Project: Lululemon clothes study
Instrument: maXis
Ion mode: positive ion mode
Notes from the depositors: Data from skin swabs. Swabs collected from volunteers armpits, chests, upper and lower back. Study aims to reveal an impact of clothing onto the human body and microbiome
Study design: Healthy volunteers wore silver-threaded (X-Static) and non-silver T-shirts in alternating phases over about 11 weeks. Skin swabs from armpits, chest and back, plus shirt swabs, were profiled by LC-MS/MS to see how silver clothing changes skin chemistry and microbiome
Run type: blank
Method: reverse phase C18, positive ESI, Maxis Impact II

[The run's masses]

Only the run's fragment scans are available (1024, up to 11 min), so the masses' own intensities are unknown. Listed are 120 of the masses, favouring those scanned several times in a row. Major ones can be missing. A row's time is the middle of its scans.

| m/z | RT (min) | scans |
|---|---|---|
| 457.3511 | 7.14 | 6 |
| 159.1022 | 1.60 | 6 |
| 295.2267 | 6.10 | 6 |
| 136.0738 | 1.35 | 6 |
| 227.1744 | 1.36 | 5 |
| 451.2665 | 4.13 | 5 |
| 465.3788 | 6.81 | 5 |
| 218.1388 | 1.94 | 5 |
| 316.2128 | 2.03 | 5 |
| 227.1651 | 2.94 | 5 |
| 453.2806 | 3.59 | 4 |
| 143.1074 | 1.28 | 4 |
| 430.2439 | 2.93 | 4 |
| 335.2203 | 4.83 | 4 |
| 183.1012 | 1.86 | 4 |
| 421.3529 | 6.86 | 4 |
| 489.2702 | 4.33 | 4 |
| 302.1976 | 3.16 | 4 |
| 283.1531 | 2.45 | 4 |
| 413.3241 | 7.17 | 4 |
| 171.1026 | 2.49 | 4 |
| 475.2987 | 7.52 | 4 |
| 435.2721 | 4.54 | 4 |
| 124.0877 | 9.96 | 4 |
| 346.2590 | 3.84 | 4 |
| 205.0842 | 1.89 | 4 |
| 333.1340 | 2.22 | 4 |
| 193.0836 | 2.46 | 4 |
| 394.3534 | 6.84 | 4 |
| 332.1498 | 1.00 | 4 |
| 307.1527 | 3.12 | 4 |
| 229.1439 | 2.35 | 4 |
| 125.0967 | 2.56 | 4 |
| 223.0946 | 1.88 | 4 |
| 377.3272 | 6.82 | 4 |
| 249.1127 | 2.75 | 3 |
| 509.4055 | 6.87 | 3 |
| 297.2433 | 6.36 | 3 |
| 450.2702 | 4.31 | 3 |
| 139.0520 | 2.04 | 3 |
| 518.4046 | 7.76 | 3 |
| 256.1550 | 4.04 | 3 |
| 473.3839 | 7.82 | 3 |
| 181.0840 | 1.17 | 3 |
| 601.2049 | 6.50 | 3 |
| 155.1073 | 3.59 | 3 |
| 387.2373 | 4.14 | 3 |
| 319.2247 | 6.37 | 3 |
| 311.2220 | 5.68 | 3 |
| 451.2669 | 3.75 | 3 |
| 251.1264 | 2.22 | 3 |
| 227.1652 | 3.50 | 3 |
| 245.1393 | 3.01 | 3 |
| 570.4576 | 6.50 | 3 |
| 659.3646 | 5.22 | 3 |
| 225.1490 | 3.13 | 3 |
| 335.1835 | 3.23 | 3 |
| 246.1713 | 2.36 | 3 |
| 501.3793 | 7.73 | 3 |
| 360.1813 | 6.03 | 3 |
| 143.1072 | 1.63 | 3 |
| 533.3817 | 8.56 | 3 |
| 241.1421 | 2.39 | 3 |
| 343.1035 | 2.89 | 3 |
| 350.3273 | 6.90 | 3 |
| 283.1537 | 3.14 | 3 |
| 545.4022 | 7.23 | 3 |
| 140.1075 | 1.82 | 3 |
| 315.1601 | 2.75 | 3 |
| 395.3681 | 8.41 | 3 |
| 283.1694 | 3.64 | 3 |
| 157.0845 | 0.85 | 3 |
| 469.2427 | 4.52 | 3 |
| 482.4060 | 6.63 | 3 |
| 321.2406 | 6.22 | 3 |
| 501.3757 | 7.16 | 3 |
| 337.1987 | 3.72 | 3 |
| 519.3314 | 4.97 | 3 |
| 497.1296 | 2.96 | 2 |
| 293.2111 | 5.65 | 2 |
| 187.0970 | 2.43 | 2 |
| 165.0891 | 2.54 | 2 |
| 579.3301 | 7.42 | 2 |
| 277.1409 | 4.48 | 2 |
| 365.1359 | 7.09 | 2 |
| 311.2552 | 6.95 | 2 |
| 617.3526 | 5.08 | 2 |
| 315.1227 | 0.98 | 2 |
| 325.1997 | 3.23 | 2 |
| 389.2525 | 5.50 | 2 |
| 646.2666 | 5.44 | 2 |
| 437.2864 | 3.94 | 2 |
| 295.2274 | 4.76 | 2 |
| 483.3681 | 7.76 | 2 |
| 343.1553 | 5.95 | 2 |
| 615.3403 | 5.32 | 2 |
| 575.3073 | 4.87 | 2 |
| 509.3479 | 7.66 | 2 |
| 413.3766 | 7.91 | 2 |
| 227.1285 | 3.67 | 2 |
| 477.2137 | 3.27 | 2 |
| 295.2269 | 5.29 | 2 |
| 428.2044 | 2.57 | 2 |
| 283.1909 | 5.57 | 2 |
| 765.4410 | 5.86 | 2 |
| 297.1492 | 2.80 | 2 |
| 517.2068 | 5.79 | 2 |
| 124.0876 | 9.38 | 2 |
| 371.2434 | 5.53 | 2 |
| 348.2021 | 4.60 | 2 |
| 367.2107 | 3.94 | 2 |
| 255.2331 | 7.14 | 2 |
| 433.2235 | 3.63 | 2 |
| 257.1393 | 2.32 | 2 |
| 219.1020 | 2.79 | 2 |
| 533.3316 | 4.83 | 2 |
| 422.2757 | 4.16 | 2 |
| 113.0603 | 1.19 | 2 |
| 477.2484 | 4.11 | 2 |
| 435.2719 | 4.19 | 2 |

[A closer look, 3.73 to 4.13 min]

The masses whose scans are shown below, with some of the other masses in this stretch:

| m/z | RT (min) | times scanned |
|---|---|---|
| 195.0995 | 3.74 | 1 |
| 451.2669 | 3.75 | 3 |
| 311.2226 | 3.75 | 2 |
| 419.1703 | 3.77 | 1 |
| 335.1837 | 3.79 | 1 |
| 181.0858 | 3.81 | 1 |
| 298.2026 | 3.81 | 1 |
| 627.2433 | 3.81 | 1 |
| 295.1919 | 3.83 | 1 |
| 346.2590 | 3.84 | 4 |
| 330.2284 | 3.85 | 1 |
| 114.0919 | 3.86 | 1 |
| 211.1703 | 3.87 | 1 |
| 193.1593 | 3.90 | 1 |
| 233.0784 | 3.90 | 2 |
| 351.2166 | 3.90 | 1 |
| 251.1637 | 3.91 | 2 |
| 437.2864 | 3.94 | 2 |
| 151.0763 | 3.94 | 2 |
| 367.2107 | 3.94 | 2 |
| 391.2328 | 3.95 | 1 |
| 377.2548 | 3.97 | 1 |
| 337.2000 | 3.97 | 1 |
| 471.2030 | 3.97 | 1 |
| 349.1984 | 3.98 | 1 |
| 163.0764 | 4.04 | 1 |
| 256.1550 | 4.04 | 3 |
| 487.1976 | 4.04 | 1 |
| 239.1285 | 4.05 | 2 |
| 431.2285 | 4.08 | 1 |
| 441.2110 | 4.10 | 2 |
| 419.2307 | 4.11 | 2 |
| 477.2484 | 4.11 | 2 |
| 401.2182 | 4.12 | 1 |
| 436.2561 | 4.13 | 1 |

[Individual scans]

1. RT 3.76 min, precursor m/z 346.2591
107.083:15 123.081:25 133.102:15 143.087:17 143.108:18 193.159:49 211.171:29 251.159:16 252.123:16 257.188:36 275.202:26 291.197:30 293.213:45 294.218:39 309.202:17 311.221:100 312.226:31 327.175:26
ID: Tentative composition C18H36NO5+. This scan alone may not settle the call.

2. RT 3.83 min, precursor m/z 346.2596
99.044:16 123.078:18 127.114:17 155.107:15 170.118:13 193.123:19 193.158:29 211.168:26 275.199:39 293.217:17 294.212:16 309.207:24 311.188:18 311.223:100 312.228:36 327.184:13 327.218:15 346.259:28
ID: Tentative composition C18H36NO5+. This scan alone may not settle the call.
Candidates for C18H32O5 [M+NH4]+, with the chance of each: CCCCCC1CCCCCC(O)CC(O)C(O)C=CC(=O)O1: 14%; something else: 86%
Peak assignments: 346.259 C18H36NO5+ (precursor); 311.223 C18H31O4+ (H2O + NH3 lost); 275.199 C18H27O2+; 211.168 C13H23O2+; 170.118 C9H16NO2+; 155.107 C9H15O2+; 99.044 C5H7O2+

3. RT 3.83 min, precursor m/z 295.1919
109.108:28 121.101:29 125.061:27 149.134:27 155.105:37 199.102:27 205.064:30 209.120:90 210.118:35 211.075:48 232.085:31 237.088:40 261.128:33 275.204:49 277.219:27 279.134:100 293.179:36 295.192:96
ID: Tentative composition C17H27O4+. This scan alone may not settle the call. Much of the strong signal is not assigned to this ion.

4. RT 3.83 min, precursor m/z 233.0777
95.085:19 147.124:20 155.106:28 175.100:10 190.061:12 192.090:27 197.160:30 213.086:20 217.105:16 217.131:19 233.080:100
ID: Tentative composition C11H14NaO4+. Another ion of the same compound would help confirm this.

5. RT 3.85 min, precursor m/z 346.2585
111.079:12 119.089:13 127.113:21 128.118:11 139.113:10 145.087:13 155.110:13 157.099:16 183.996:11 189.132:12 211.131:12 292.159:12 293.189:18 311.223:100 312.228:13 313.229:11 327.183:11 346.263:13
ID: Likely formula C18H32O5 ([M+NH4]+, ion C18H36NO5+). This scan alone may not settle the call.
Peak assignments: 346.263 C18H36NO5+ (precursor); 311.223 C18H31O4+ (H2O + NH3 lost); 145.087 C7H13O3+; 139.113 C9H15O+; 127.113 C8H15O+; 111.079 C7H11O+

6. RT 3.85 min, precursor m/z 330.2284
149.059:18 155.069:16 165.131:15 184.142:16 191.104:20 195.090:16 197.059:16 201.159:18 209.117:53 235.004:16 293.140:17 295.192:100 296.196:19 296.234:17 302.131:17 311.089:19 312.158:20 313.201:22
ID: Tentative composition C17H32NO5+. Much of the strong signal is not assigned to this ion.

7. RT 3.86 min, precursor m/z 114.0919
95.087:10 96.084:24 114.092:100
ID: Tentative composition C6H12NO+. This scan alone may not settle the call.

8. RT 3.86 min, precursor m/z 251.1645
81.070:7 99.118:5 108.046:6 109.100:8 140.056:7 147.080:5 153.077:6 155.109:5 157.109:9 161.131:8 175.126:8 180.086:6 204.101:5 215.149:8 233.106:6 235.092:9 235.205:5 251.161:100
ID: The ion is C15H23O3+. This scan alone may not settle the call.

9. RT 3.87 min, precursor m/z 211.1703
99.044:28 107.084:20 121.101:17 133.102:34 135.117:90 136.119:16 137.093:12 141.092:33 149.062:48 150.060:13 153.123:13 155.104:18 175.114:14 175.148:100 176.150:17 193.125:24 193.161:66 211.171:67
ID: Tentative composition C13H23O2+.
Peak assignments: 211.171 C13H23O2+ (precursor); 193.161 C13H21O+ (H2O lost); 175.148 C13H19+ (2 H2O lost); 141.092 C8H13O2+ (C5H10 lost); 135.117 C10H15+ (C3H8O2 lost); 133.102 C10H13+; 121.101 C9H13+ (C4H10O2 lost); 107.084 C8H11+; 99.044 C5H7O2+

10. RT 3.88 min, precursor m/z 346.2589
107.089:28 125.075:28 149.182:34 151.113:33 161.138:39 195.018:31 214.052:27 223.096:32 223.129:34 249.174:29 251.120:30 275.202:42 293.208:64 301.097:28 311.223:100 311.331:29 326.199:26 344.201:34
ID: Tentative composition C18H36NO5+. This scan alone may not settle the call. Much of the strong signal is not assigned to this ion.

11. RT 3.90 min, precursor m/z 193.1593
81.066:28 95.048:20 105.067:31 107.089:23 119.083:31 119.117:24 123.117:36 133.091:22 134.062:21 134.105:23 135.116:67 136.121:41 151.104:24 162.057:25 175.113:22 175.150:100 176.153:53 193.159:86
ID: Tentative composition C13H21O+. Much of the strong signal is not assigned to this ion.

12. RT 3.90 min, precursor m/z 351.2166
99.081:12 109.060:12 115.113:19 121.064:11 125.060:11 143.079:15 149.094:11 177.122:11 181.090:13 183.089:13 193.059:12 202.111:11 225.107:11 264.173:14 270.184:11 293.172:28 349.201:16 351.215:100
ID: Tentative composition C20H31O5+. This scan alone may not settle the call.

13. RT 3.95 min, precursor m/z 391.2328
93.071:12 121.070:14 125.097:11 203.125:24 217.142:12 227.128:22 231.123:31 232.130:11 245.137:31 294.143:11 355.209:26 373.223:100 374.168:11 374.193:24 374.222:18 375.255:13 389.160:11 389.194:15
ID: Tentative composition C19H35O8+.
Peak assignments: 373.223 C19H33O7+ (H2O lost); 355.209 C19H31O6+ (2 H2O lost); 245.137 C12H21O5+; 231.123 C11H19O5+; 227.128 C12H19O4+; 217.142 C11H21O4+; 125.097 C8H13O+; 93.071 C7H9+

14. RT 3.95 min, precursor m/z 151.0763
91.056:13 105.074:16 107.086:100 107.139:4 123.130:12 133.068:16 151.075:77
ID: Likely formula C9H10O2 ([M+H]+, ion C9H11O2+).
Candidates for C9H10O2 [M+H]+, with the chance of each: 3,4-Dimethylbenzoic acid, Cc1ccc(C(=O)O)cc1C: 10%; 3,5-dimethylbenzoic acid, Cc1cc(C)cc(C(=O)O)c1: 4%; something else: 86%
Peak assignments: 151.075 C9H11O2+ (precursor); 107.086 C8H11+ (CO2 lost); 91.056 C7H7+ (C2H4O2 lost)

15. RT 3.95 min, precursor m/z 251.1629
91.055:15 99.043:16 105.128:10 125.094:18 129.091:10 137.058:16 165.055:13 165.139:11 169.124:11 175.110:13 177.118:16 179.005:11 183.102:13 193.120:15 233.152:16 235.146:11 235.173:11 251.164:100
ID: Tentative composition C15H23O3+. This scan alone may not settle the call.

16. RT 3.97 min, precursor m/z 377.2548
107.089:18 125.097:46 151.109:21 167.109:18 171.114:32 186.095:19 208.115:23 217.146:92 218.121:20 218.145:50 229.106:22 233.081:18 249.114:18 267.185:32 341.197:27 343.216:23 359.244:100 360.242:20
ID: Tentative composition C19H37O7+. This scan alone may not settle the call. Much of the strong signal is not assigned to this ion.

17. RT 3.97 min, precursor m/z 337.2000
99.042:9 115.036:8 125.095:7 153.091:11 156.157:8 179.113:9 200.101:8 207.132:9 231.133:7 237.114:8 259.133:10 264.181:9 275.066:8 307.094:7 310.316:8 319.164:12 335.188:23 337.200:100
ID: Tentative composition C15H25N6O3+. This scan alone may not settle the call.
Peak assignments: 337.200 C15H25N6O3+ (precursor); 264.181 C13H22N5O+ (C2H3NO2 lost); 259.133 C12H15N6O+; 237.114 C14H13N4+; 179.113 C5H15N4O3+; 153.091 C9H13O2+; 125.095 C8H13O+

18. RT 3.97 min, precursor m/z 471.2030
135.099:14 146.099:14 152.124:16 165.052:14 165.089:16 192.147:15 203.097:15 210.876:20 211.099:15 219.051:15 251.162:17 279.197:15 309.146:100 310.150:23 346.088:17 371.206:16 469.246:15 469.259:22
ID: Tentative composition C26H31O8+. This scan alone may not settle the call. Much of the strong signal is not assigned to this ion.

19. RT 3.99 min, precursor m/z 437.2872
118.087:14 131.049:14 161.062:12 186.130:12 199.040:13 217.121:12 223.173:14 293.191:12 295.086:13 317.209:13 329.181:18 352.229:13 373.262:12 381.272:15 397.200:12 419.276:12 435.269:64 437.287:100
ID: Mass differences fit H2O to 419.276. Fragments with one fitting formula: 118.087 C5H12NO2+.

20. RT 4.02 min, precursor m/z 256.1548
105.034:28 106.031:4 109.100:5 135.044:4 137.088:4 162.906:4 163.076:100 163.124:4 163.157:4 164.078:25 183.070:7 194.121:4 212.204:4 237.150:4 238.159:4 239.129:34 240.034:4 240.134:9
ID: Likely formula C13H18O4 ([M+NH4]+, ion C13H22NO4+). This scan alone may not settle the call.
Peak assignments: 239.129 C13H19O4+ (NH3 lost); 163.076 C10H11O2+; 135.044 C8H7O2+; 109.100 C8H13+; 105.034 C7H5O+

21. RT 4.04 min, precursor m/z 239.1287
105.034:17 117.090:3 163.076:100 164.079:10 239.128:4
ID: Elutes with scan 20, and the two masses fit one molecule, C13H18O4, as [M+NH4]+ there and [M+H]+ here. The ion is then C13H19O4+.
Peak assignments: 239.128 C13H19O4+ (precursor); 163.076 C10H11O2+ (C3H8O2 lost); 105.034 C7H5O+

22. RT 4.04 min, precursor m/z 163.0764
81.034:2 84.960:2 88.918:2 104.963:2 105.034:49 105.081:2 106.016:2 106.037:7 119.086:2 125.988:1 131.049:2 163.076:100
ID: The ion is C10H11O2+. This scan alone may not settle the call.
Candidates for C10H10O2 [M+H]+, with the chance of each: Benzoylacetone, CC(=O)CC(=O)c1ccccc1: 37%; Allyl benzoate, C=CCOC(=O)c1ccccc1: 16%; something else: 47%
Peak assignments: 163.076 C10H11O2+ (precursor); 119.086 C9H11+ (CO2 lost); 105.034 C7H5O+ (C3H6O lost)

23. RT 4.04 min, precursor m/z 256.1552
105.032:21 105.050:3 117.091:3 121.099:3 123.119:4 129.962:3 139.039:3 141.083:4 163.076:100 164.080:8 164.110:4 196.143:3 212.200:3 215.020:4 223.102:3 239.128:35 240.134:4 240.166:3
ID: Likely formula C13H18O4 ([M+NH4]+, ion C13H22NO4+).
Peak assignments: 239.128 C13H19O4+ (NH3 lost); 163.076 C10H11O2+; 105.032 C7H5O+

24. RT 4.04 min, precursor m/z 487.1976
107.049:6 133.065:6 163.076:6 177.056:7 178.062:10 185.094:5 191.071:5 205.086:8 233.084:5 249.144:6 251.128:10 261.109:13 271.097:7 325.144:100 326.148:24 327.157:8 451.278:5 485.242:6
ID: Candidate ion formulas, none certain: C26H31O9+ 0.33. Mass differences fit C6H10O5 to 325.144.

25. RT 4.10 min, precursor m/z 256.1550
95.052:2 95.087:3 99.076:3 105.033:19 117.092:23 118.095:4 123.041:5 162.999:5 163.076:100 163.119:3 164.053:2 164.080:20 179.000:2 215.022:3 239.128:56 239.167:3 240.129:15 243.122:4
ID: Likely formula C13H18O4 ([M+NH4]+, ion C13H22NO4+).
Peak assignments: 239.128 C13H19O4+ (NH3 lost); 163.076 C10H11O2+; 117.092 C6H13O2+; 105.033 C7H5O+

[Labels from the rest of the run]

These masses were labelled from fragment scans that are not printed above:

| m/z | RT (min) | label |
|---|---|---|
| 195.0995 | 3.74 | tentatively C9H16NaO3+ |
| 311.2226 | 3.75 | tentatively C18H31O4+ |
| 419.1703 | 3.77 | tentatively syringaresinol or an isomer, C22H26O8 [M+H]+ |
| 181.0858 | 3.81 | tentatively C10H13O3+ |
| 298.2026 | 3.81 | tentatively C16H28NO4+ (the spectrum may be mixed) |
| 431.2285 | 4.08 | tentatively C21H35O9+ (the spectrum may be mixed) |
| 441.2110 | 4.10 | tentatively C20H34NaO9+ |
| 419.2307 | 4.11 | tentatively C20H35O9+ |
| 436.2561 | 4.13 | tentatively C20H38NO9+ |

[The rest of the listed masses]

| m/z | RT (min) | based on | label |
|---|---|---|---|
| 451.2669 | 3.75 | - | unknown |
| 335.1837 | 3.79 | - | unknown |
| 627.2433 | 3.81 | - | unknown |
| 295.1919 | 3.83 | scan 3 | tentatively C17H27O4+ (the spectrum may be mixed) |
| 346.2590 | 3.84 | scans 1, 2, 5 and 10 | probably C18H32O5 [M+NH4]+ |
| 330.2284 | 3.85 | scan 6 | tentatively C17H32NO5+ (the spectrum may be mixed) |
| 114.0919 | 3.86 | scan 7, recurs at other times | tentatively C6H12NO+ (perhaps background, or a peak's tail) |
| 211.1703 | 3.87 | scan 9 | tentatively C13H23O2+ |
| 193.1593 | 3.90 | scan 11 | tentatively C13H21O+ (the spectrum may be mixed) |
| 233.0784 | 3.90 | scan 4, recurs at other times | tentatively C11H14NaO4+ (perhaps background, or a peak's tail) |
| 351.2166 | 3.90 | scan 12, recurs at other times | tentatively C20H31O5+ (perhaps background, or a peak's tail) |
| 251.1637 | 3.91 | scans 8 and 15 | probably C15H23O3+ |
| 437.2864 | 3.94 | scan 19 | unknown |
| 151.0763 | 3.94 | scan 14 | probably C9H10O2 [M+H]+ |
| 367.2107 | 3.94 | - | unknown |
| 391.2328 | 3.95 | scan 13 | tentatively C19H35O8+ |
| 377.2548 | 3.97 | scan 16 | tentatively C19H37O7+ (the spectrum may be mixed) |
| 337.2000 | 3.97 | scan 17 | tentatively C15H25N6O3+ |
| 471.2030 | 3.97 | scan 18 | tentatively C26H31O8+ (the spectrum may be mixed) |
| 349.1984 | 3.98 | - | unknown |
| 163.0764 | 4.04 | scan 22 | probably C10H11O2+ |
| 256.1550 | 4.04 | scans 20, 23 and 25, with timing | probably [M+NH4]+ of the molecule that gives 239.1285 (C13H18O4) |
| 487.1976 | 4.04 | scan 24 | unknown |
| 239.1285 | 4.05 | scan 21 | probably C13H18O4 [M+H]+ |
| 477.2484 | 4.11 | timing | probably [2M+H]+ of the molecule that gives 239.1285 (C13H18O4) |
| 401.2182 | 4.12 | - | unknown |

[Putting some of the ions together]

- At 4.05 min, 3 masses probably come from one molecule, C13H18O4: 239.1285 [M+H]+, 256.1550 [M+NH4]+ and 477.2484 [2M+H]+.